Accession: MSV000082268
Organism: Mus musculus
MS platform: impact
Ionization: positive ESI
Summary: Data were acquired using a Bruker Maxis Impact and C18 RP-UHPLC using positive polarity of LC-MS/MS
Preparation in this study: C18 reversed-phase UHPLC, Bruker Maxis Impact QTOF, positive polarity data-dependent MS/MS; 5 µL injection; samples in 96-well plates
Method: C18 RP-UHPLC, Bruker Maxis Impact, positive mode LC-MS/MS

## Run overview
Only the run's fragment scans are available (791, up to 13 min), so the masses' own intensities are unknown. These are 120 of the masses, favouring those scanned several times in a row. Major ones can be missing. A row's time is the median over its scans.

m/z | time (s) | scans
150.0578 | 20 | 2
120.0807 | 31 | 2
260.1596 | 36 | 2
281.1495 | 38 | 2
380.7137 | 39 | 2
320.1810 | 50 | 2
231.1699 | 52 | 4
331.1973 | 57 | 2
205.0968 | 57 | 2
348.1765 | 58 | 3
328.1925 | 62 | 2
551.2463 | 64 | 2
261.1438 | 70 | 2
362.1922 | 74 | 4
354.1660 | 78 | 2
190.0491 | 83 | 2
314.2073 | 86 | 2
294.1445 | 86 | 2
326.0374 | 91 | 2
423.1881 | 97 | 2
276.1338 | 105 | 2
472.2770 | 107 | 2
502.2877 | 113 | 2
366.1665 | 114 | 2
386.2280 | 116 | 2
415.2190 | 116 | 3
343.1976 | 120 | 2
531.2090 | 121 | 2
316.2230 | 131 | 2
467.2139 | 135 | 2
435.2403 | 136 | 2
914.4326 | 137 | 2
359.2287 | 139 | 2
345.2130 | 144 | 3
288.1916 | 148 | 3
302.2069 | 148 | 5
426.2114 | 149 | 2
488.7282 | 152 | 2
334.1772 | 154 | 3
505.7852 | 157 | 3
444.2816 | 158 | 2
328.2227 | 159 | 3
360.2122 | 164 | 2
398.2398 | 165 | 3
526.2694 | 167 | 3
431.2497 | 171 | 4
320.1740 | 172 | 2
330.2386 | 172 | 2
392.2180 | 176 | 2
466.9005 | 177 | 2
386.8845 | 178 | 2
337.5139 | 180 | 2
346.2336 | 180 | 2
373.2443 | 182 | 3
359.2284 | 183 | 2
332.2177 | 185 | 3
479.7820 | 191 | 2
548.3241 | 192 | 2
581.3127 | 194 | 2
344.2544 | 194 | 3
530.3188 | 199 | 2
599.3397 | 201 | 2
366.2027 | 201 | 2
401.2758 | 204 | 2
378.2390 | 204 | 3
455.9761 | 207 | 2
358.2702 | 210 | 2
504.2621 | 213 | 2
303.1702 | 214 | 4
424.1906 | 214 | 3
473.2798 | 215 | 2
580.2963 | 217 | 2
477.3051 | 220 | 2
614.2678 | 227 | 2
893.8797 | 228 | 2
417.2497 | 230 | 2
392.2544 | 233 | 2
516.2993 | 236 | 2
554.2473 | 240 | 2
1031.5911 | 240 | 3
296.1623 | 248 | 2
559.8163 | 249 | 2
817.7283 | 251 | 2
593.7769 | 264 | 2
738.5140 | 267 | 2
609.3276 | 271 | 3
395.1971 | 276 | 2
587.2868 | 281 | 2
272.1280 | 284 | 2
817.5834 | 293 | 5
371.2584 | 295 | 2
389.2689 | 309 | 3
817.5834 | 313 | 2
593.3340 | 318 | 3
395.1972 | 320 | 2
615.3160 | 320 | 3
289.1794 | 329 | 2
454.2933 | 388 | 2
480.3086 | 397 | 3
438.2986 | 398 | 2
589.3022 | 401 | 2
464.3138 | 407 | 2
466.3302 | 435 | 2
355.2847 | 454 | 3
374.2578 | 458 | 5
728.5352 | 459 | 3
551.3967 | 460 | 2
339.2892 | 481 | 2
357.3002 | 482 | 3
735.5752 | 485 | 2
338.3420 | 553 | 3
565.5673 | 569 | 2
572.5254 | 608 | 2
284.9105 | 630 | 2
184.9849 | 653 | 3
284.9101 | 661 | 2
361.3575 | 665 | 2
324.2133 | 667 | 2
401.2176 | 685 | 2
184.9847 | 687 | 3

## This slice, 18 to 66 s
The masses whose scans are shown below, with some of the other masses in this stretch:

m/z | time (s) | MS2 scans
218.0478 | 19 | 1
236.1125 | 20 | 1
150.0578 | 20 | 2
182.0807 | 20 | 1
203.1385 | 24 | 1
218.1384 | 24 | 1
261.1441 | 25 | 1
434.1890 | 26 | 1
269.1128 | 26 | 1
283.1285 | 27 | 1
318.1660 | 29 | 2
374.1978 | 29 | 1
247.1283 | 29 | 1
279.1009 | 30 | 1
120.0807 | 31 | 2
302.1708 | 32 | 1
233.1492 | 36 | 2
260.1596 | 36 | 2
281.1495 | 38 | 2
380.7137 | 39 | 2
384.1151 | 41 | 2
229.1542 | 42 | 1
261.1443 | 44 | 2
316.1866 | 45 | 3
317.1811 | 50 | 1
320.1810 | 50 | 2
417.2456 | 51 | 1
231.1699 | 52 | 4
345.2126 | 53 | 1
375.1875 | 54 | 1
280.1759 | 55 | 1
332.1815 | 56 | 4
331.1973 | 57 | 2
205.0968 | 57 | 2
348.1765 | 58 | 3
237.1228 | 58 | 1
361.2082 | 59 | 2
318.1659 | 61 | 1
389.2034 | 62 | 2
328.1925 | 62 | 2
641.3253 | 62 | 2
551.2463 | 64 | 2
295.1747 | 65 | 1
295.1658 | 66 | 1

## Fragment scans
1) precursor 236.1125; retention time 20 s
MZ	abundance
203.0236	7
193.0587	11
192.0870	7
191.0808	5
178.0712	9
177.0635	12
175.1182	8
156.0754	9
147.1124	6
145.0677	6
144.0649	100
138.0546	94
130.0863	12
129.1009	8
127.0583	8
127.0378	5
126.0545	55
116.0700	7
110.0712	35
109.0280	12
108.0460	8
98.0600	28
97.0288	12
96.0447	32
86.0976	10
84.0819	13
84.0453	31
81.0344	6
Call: Tentatively Methyl 2-acetamido-2-deoxy-glucopyranoside, COC1OC(CO)C(O)C(O)C1NC(C)=O (C9H17NO6, [M+H]+). (p = 0.52).
Fragment ions: 96.0447: C5H6NO+; 97.0288: C5H5O2+; 98.0600: C5H8NO+; 109.0280: C6H5O2+; 116.0700: C5H10NO2+; 126.0545: C6H8NO2+; 127.0378: C6H7O3+; 130.0863: C6H12NO2+; 138.0546: C7H8NO2+; 144.0649: C6H10NO3+; 178.0712: C6H12NO5+; 192.0870: C7H14NO5+
Ranked candidates for C9H17NO6 [M+H]+: Methyl 2-acetamido-2-deoxy-glucopyranoside, COC1OC(CO)C(O)C(O)C1NC(C)=O 0.52; COC1C(O)C(CO)OC(O)C1NC(C)=O 0.12; other 0.36

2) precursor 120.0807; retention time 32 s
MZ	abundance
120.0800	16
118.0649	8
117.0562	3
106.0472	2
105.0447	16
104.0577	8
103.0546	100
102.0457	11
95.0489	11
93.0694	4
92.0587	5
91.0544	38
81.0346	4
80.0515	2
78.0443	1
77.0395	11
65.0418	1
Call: Ion formula C8H10N+; adduct and structure open. May be an in-source fragment. (p = 1.00).
Fragment ions: 91.0544: C7H7+; 102.0457: C8H6+•; 103.0546: C8H7+

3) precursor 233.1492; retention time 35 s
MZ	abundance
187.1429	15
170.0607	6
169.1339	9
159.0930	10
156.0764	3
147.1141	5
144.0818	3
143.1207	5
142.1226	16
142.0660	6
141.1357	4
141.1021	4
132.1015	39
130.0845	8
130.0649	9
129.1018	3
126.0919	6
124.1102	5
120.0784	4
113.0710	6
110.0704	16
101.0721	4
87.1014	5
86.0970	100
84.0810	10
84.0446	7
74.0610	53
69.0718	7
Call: Likely formula C10H20N2O4 ([M+H]+, ion C10H21N2O4+). (p = 0.98).
Fragment ions: 84.0446: C4H6NO+; 84.0810: C5H10N+; 86.0970: C5H12N+; 113.0710: C5H9N2O+; 126.0919: C7H12NO+; 130.0649: C9H8N+; 132.1015: C6H14NO2+; 141.1021: C7H13N2O+; 142.1226: C8H16NO+; 169.1339: C9H17N2O+; 187.1429: C9H19N2O2+
Ranked candidates for C10H20N2O4 [M+H]+: Thr-Ile, CCC(C)C(NC(=O)C(N)C(C)O)C(=O)O 0.18; Threonylleucine, CC(C)CC(NC(=O)C(N)C(C)O)C(=O)O 0.06; other 0.76

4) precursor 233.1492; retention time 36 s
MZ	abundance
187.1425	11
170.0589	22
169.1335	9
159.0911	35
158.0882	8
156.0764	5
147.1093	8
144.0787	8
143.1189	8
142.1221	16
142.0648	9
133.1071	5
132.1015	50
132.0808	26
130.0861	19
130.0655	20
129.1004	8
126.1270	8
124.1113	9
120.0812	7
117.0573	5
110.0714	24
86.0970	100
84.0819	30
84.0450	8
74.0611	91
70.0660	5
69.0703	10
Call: Likely formula C10H20N2O4 ([M+H]+, ion C10H21N2O4+). (p = 0.96).
Fragment ions: 69.0703: C5H9+; 84.0450: C4H6NO+; 86.0970: C5H12N+; 124.1113: C8H14N+; 126.1270: C8H16N+; 130.0655: C9H8N+; 130.0861: C6H12NO2+; 132.0808: C9H10N+; 132.1015: C6H14NO2+; 142.1221: C8H16NO+; 169.1335: C9H17N2O+
Ranked candidates for C10H20N2O4 [M+H]+: Thr-Ile, CCC(C)C(NC(=O)C(N)C(C)O)C(=O)O 0.18; Threonylleucine, CC(C)CC(NC(=O)C(N)C(C)O)C(=O)O 0.06; other 0.76

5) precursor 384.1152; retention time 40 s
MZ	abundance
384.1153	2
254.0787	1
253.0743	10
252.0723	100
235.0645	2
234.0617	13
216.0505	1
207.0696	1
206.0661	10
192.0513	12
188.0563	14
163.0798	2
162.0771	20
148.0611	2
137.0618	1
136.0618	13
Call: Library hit: S-N6-succinyladenosine; C14H17N5O8; [M+H]+; O=C(O)CC(Nc1ncnc2c1ncn2C1OC(CO)C(O)C1O)C(=O)O.
Fragment ions: 136.0618: C5H6N5+ protonated adenine; 162.0771: C7H8N5+; 188.0563: C8H6N5O+; 192.0513: C7H6N5O2+; 234.0617: C9H8N5O3+; 252.0723: C9H10N5O4+ from *n1cnc2c(NC(CC(=O)O)C(=O)O)ncnc21; 384.1153: precursor

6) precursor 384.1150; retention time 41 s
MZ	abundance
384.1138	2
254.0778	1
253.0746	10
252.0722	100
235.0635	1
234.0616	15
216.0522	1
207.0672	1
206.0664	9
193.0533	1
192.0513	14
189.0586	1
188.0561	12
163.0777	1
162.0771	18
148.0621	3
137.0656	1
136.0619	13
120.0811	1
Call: Neutral formula C14H17N5O8 ([M+H]+); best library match S-N6-succinyladenosine, SMILES O=C(O)CC(Nc1ncnc2c1ncn2C1OC(CO)C(O)C1O)C(=O)O.
Fragment ions: 136.0619: C5H6N5+ protonated adenine; 148.0621: C6H6N5+; 162.0771: C7H8N5+; 188.0561: C8H6N5O+; 192.0513: C7H6N5O2+; 234.0616: C9H8N5O3+; 252.0722: C9H10N5O4+ from *n1cnc2c(NC(CC(=O)O)C(=O)O)ncnc21; 384.1138: precursor

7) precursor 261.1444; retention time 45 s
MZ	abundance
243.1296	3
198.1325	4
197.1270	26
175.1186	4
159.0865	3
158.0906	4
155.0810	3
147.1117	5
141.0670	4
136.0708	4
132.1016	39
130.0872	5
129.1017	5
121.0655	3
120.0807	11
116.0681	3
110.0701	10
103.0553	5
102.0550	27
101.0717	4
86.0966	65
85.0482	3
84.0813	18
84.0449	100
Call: Likely formula C11H20N2O5 ([M+H]+, ion C11H21N2O5+). (p = 0.98). Likely class: Carboxylic acids and derivatives.
Fragment ions: 84.0449: C4H6NO+; 84.0813: C5H10N+; 86.0966: C5H12N+; 101.0717: C4H9N2O+; 102.0550: C4H8NO2+; 129.1017: C6H13N2O+; 132.1016: C6H14NO2+; 147.1117: C6H15N2O2+
Ranked candidates for C11H20N2O5 [M+H]+: Glu-Leu, CC(C)CC(NC(=O)C(N)CCC(=O)O)C(=O)O 0.50; glutamylisoleucine, CCC(C)C(NC(=O)C(N)CCC(=O)O)C(=O)O 0.04; other 0.46

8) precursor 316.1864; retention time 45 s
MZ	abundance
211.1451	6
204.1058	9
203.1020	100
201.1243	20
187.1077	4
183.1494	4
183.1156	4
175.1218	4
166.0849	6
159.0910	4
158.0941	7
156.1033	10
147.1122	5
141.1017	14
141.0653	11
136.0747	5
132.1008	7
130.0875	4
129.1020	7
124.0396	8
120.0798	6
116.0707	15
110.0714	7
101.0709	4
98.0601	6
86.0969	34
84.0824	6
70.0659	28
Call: Likely formula C14H25N3O5 ([M+H]+, ion C14H26N3O5+). (p = 0.94).
Fragment ions: 70.0659: C4H8N+; 86.0969: C5H12N+; 98.0601: C5H8NO+; 110.0714: C5H8N3+; 116.0707: C5H10NO2+; 124.0396: C6H6NO2+; 129.1020: C6H13N2O+; 132.1008: C6H14NO2+; 136.0747: C8H10NO+; 141.0653: C6H9N2O2+; 141.1017: C7H13N2O+; 147.1122: C6H15N2O2+; 175.1218: C11H15N2+; 203.1020: C8H15N2O4+

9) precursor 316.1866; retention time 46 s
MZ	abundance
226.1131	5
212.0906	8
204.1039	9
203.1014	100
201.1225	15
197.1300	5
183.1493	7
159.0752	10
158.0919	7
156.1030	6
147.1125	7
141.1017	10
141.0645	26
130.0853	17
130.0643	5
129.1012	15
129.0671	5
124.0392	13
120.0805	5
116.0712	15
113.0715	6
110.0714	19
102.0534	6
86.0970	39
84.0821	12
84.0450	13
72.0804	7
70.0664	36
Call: Likely formula C14H25N3O5 ([M+H]+, ion C14H26N3O5+). (p = 0.99).
Fragment ions: 72.0804: C4H10N+; 84.0450: C4H6NO+; 86.0970: C5H12N+; 110.0714: C5H8N3+; 113.0715: C5H9N2O+; 116.0712: C5H10NO2+; 124.0392: C6H6NO2+; 129.1012: C6H13N2O+; 130.0643: C9H8N+; 130.0853: C6H12NO2+; 141.1017: C7H13N2O+; 147.1125: C6H15N2O2+; 158.0919: C6H12N3O2+; 159.0752: C6H11N2O3+; 183.1493: C10H19N2O+; 201.1225: C9H17N2O3+; 203.1014: C8H15N2O4+; 212.0906: C10H14NO4+
Ranked candidates for C14H25N3O5 [M+H]+: Leu-Pro-Ser, CC(C)CC(N)C(=O)N1CCCC1C(=O)NC(CO)C(=O)O 0.10; Ile-Pro-Ser, CCC(C)C(N)C(=O)N1CCCC1C(=O)NC(CO)C(=O)O 0.08; Leu-Ser-Pro, CC(C)CC(N)C(=O)NC(CO)C(=O)N1CCCC1C(=O)O 0.04; other 0.78

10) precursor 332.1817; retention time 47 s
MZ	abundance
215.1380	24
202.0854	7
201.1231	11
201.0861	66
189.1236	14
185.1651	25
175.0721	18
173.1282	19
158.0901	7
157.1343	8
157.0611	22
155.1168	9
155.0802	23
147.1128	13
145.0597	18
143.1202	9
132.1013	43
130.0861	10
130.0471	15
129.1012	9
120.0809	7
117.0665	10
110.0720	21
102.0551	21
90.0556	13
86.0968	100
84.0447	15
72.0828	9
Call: Likely formula C14H25N3O6 ([M+H]+, ion C14H26N3O6+). (p = 0.97).
Fragment ions: 84.0447: C4H6NO+; 86.0968: C5H12N+; 90.0556: C3H8NO2+; 102.0551: C4H8NO2+; 110.0720: C5H8N3+; 117.0665: C4H9N2O2+; 129.1012: C6H13N2O+; 130.0861: C6H12NO2+; 132.1013: C6H14NO2+; 145.0597: C5H9N2O3+; 147.1128: C6H15N2O2+; 155.0802: C7H11N2O2+; 155.1168: C8H15N2O+; 157.0611: C6H9N2O3+; 173.1282: C8H17N2O2+; 185.1651: C10H21N2O+; 189.1236: C8H17N2O3+; 201.0861: C8H13N2O4+; 201.1231: C9H17N2O3+; 202.0854: C12H12NO2+; 215.1380: C10H19N2O3+

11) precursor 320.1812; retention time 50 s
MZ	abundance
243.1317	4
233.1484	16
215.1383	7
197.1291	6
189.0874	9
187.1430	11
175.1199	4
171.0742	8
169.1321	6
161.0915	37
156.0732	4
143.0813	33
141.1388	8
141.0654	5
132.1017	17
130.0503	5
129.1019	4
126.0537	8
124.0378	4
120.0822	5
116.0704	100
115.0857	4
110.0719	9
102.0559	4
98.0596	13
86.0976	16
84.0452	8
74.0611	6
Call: Likely formula C13H25N3O6 ([M+H]+, ion C13H26N3O6+). (p = 0.98).
Fragment ions: 84.0452: C4H6NO+; 98.0596: C5H8NO+; 110.0719: C5H8N3+; 116.0704: C5H10NO2+; 129.1019: C6H13N2O+; 130.0503: C5H8NO3+; 132.1017: C6H14NO2+; 141.0654: C6H9N2O2+; 141.1388: C8H17N2+; 143.0813: C6H11N2O2+; 161.0915: C6H13N2O3+; 187.1430: C9H19N2O2+; 189.0874: C7H13N2O4+; 197.1291: C10H17N2O2+; 215.1383: C10H19N2O3+; 233.1484: C10H21N2O4+
Ranked candidates for C13H25N3O6 [M+H]+: Ser-Thr-Ile, CCC(C)C(NC(=O)C(NC(=O)C(N)CO)C(C)O)C(=O)O 0.11; Ser-Thr-Leu, CC(C)CC(NC(=O)C(NC(=O)C(N)CO)C(C)O)C(=O)O 0.10; other 0.79

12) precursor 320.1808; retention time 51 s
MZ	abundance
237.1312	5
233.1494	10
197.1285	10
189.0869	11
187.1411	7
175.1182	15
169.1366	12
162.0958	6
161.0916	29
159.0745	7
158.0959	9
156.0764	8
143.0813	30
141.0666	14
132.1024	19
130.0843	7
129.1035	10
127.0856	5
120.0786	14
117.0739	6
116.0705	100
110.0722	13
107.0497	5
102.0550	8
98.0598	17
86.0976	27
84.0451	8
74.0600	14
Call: Likely formula C13H25N3O6 ([M+H]+, ion C13H26N3O6+). (p = 0.91).
Fragment ions: 74.0600: C3H8NO+; 84.0451: C4H6NO+; 98.0598: C5H8NO+; 102.0550: C4H8NO2+; 107.0497: C7H7O+; 116.0705: C5H10NO2+; 127.0856: C6H11N2O+; 132.1024: C6H14NO2+; 143.0813: C6H11N2O2+; 156.0764: C6H10N3O2+; 158.0959: C11H12N+; 161.0916: C6H13N2O3+; 189.0869: C7H13N2O4+; 197.1285: C10H17N2O2+; 233.1494: C10H21N2O4+
Ranked candidates for C13H25N3O6 [M+H]+: Ser-Thr-Ile, CCC(C)C(NC(=O)C(NC(=O)C(N)CO)C(C)O)C(=O)O 0.08; Ser-Thr-Leu, CC(C)CC(NC(=O)C(NC(=O)C(N)CO)C(C)O)C(=O)O 0.03; other 0.89

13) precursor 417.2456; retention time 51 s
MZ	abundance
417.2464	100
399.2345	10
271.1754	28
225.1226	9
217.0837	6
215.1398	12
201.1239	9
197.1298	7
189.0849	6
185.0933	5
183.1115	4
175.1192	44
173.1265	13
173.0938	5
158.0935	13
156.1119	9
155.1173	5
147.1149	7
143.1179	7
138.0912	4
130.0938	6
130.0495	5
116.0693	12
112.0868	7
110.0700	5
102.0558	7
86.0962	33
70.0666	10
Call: Likely formula C17H32N6O6 ([M+H]+, ion C17H33N6O6+). (p = 0.91). Likely class: Polypeptides.
Fragment ions: 86.0962: C5H12N+; 112.0868: C5H10N3+; 130.0495: C5H8NO3+; 138.0912: C8H12NO+; 143.1179: C7H15N2O+; 155.1173: C8H15N2O+; 156.1119: C7H14N3O+; 173.0938: C10H11N3+•; 175.1192: C6H15N4O2+; 201.1239: C9H17N2O3+; 217.0837: C9H9N6O+; 225.1226: C11H17N2O3+; 271.1754: C12H23N4O3+; 399.2345: C17H31N6O5+; 417.2464: precursor

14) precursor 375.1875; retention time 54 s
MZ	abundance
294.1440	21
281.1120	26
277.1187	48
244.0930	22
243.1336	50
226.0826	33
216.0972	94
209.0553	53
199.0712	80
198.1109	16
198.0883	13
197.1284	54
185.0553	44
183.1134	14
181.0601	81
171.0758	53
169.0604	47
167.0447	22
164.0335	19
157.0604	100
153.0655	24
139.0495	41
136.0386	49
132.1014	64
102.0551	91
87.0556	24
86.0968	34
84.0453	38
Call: Likely formula C15H26N4O7 ([M+H]+, ion C15H27N4O7+). (p = 0.98).
Fragment ions: 86.0968: C5H12N+; 87.0556: C3H7N2O+; 102.0551: C4H8NO2+; 132.1014: C6H14NO2+; 136.0386: C7H6NO2+; 139.0495: C6H7N2O2+; 153.0655: C7H9N2O2+; 157.0604: C6H9N2O3+; 164.0335: C8H6NO3+; 167.0447: C7H7N2O3+; 169.0604: C7H9N2O3+; 171.0758: C7H11N2O3+; 181.0601: C8H9N2O3+; 183.1134: C9H15N2O2+; 185.0553: C7H9N2O4+; 197.1284: C10H17N2O2+; 198.0883: C10H14O4+•; 198.1109: C8H14N4O2+•; 199.0712: C8H11N2O4+; 216.0972: C8H14N3O4+; 226.0826: C9H12N3O4+; 243.1336: C11H19N2O4+; 244.0930: C9H14N3O5+; 277.1187: C14H17N2O4+; 281.1120: C13H17N2O5+; 294.1440: C14H20N3O4+
Ranked candidates for C15H26N4O7 [M+H]+: Asn-Glu-Leu, CC(C)CC(NC(=O)C(CCC(=O)O)NC(=O)C(N)CC(N)=O)C(=O)O 0.13; Asn-Glu-Ile, CCC(C)C(NC(=O)C(CCC(=O)O)NC(=O)C(N)CC(N)=O)C(=O)O 0.09; other 0.78

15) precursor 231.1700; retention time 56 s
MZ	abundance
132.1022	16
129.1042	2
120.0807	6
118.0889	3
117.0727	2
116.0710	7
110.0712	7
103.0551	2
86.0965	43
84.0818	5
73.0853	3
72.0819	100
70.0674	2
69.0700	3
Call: ValylIsoleucine, C11H22N2O3, [M+H]+, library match (level 2). SMILES CCC(C)C(NC(=O)C(N)C(C)C)C(=O)O Isomers are not excluded.
Fragment ions: 86.0965: C5H12N+; 116.0710: C5H10NO2+; 132.1022: C6H14NO2+

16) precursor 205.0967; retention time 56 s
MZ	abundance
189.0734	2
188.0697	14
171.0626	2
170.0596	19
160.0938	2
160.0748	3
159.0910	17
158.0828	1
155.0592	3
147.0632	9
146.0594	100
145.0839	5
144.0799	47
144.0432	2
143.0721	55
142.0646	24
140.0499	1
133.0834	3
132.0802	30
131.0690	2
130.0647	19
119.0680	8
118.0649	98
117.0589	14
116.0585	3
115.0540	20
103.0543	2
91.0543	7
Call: Putatively Tryptophan (C11H12N2O2, [M+H]+): NC(Cc1c[nH]c2ccccc12)C(=O)O.
Fragment ions: 91.0543: C7H7+; 115.0540: C9H7+; 118.0649: C8H8N+ from *c1c[nH]c2ccccc12; 130.0647: C9H8N+ indolylmethyl (quinolinium); 132.0802: C9H10N+ from *Cc1c[nH]c2ccccc12; 142.0646: C10H8N+; 143.0721: C10H9N+•; 144.0799: C10H10N+; 146.0594: C9H8NO+; 159.0910: C10H11N2+ tryptophan immonium; 170.0596: C11H8NO+; 188.0697: C11H10NO2+

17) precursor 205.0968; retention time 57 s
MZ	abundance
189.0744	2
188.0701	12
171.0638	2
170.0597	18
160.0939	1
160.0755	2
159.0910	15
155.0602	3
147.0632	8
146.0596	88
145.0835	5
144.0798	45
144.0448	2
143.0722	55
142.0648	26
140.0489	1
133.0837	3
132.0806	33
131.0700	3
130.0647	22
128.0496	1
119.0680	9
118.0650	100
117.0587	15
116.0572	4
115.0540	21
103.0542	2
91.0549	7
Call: Level 2: Tryptophan | C11H12N2O2 | [M+H]+ | NC(Cc1c[nH]c2ccccc12)C(=O)O.
Fragment ions: 91.0549: C7H7+; 115.0540: C9H7+; 118.0650: C8H8N+ from *c1c[nH]c2ccccc12; 130.0647: C9H8N+ indolylmethyl (quinolinium); 132.0806: C9H10N+ from *Cc1c[nH]c2ccccc12; 142.0648: C10H8N+; 143.0722: C10H9N+•; 144.0798: C10H10N+; 146.0596: C9H8NO+; 159.0910: C10H11N2+ tryptophan immonium; 170.0597: C11H8NO+; 188.0701: C11H10NO2+

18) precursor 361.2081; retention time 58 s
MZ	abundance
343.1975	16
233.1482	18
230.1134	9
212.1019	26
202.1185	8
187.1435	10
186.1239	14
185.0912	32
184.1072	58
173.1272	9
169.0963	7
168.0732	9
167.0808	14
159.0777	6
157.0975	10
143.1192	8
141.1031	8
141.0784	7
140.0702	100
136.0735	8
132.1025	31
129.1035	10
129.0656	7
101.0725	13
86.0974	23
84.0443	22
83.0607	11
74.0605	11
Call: Likely formula C15H28N4O6 ([M+H]+, ion C15H29N4O6+). (p = 0.97).
Fragment ions: 74.0605: C3H8NO+; 83.0607: C4H7N2+; 84.0443: C4H6NO+; 129.0656: C5H9N2O2+; 132.1025: C6H14NO2+; 140.0702: C7H10NO2+; 157.0975: C7H13N2O2+; 167.0808: C8H11N2O2+; 169.0963: C8H13N2O2+; 173.1272: C8H17N2O2+; 184.1072: C8H14N3O2+; 185.0912: C8H13N2O3+; 186.1239: C8H16N3O2+; 187.1435: C9H19N2O2+; 202.1185: C8H16N3O3+; 212.1019: C9H14N3O3+; 230.1134: C9H16N3O4+; 233.1482: C10H21N2O4+; 343.1975: C15H27N4O5+
Ranked candidates for C15H28N4O6 [M+H]+: Gln-Thr-Ile, CCC(C)C(NC(=O)C(NC(=O)C(N)CCC(N)=O)C(C)O)C(=O)O 0.05; Gln-Thr-Leu, CC(C)CC(NC(=O)C(NC(=O)C(N)CCC(N)=O)C(C)O)C(=O)O 0.05; other 0.90

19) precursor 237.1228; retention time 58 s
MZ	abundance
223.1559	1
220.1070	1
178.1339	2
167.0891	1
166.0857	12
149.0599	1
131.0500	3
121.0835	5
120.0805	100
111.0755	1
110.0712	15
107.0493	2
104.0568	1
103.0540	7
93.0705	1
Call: Likely formula C12H16N2O3 ([M+H]+, ion C12H17N2O3+). (p = 0.97). Likely class: Carboxylic acids and derivatives.
Fragment ions: 103.0540: C8H7+; 166.0857: C9H12NO2+
Ranked candidates for C12H16N2O3 [M+H]+: 2-(ethylcarbamoylamino)-3-phenylpropanoic acid, CCNC(=O)NC(Cc1ccccc1)C(=O)O 0.14; Ala-phe, CC(N)C(=O)NC(Cc1ccccc1)C(=O)O 0.11; beta-Ala-Phe, NCCC(=O)NC(Cc1ccccc1)C(=O)O 0.05; other 0.70

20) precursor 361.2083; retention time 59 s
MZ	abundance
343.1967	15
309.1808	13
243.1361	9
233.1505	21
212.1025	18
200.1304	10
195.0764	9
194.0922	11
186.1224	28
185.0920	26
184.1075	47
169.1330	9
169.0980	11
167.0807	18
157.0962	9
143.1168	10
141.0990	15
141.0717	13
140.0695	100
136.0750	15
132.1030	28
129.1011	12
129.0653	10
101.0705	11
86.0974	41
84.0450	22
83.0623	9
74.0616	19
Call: Likely formula C15H28N4O6 ([M+H]+, ion C15H29N4O6+). (p = 0.98).
Fragment ions: 84.0450: C4H6NO+; 101.0705: C4H9N2O+; 129.0653: C5H9N2O2+; 129.1011: C6H13N2O+; 136.0750: C8H10NO+; 140.0695: C7H10NO2+; 143.1168: C7H15N2O+; 157.0962: C7H13N2O2+; 167.0807: C8H11N2O2+; 169.1330: C9H17N2O+; 184.1075: C8H14N3O2+; 185.0920: C8H13N2O3+; 186.1224: C8H16N3O2+; 194.0922: C9H12N3O2+; 195.0764: C9H11N2O3+; 200.1304: C13H16N2+•; 212.1025: C9H14N3O3+; 343.1967: C15H27N4O5+
Ranked candidates for C15H28N4O6 [M+H]+: Gln-Thr-Ile, CCC(C)C(NC(=O)C(NC(=O)C(N)CCC(N)=O)C(C)O)C(=O)O 0.05; Gln-Thr-Leu, CC(C)CC(NC(=O)C(NC(=O)C(N)CCC(N)=O)C(C)O)C(=O)O 0.05; other 0.90

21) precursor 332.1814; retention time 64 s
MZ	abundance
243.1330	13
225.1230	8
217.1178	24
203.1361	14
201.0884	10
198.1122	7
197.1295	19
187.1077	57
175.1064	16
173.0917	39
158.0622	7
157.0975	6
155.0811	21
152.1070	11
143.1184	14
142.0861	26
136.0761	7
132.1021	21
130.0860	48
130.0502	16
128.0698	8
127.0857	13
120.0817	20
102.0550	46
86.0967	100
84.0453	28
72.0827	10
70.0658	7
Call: Likely formula C14H25N3O6 ([M+H]+, ion C14H26N3O6+). (p = 0.97).
Fragment ions: 70.0658: C4H8N+; 86.0967: C5H12N+; 102.0550: C4H8NO2+; 127.0857: C6H11N2O+; 128.0698: C6H10NO2+; 130.0502: C5H8NO3+; 130.0860: C6H12NO2+; 132.1021: C6H14NO2+; 136.0761: C8H10NO+; 142.0861: C7H12NO2+; 143.1184: C7H15N2O+; 152.1070: C9H14NO+; 155.0811: C7H11N2O2+; 157.0975: C7H13N2O2+; 173.0917: C7H13N2O3+; 187.1077: C8H15N2O3+; 198.1122: C10H16NO3+; 217.1178: C9H17N2O4+; 225.1230: C11H17N2O3+; 243.1330: C11H19N2O4+
Ranked candidates for C14H25N3O6 [M+H]+: Glu-Ala-Ile, CCC(C)C(NC(=O)C(C)NC(=O)C(N)CCC(=O)O)C(=O)O 0.08; Glu-Ala-Leu, CC(C)CC(NC(=O)C(C)NC(=O)C(N)CCC(=O)O)C(=O)O 0.03; other 0.89

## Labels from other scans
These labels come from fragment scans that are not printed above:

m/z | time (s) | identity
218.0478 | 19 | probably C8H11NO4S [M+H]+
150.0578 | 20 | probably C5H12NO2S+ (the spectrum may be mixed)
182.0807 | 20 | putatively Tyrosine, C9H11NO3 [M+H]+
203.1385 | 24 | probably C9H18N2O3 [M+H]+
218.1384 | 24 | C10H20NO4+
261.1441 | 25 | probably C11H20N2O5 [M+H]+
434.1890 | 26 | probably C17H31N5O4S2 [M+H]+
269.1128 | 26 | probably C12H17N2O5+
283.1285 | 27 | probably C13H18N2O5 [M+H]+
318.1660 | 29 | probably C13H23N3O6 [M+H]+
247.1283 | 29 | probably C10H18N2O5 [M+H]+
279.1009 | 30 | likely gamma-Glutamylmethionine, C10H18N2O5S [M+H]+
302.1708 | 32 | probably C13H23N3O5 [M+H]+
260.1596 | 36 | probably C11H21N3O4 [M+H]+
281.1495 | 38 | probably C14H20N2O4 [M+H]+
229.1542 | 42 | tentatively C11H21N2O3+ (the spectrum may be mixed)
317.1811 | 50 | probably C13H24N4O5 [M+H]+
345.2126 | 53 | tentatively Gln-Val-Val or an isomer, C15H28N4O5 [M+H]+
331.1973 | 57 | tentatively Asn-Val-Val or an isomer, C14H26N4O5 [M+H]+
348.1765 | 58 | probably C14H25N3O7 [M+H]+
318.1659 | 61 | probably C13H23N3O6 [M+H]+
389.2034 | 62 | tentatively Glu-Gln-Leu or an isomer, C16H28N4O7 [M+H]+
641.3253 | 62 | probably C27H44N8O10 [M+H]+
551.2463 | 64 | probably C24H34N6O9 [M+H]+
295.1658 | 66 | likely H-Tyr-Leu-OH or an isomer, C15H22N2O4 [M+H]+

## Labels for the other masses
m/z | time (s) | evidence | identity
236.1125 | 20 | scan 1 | tentatively Methyl 2-acetamido-2-deoxy-glucopyranoside, C9H17NO6 [M+H]+
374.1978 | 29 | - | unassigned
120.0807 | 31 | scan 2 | C8H10N+
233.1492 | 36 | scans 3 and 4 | probably C10H20N2O4 [M+H]+
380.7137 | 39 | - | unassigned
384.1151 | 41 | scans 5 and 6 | putatively S-N6-succinyladenosine, C14H17N5O8 [M+H]+
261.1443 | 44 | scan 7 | probably C11H20N2O5 [M+H]+
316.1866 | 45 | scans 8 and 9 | probably C14H25N3O5 [M+H]+
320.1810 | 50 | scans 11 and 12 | probably C13H25N3O6 [M+H]+
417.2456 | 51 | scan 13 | probably C17H32N6O6 [M+H]+
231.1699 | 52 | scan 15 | putatively ValylIsoleucine or an isomer, C11H22N2O3 [M+H]+
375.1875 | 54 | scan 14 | probably C15H26N4O7 [M+H]+
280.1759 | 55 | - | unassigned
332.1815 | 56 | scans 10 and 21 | probably C14H25N3O6 [M+H]+
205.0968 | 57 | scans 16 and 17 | putatively Tryptophan, C11H12N2O2 [M+H]+
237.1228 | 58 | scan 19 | probably C12H16N2O3 [M+H]+
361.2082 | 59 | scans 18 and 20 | probably C15H28N4O6 [M+H]+
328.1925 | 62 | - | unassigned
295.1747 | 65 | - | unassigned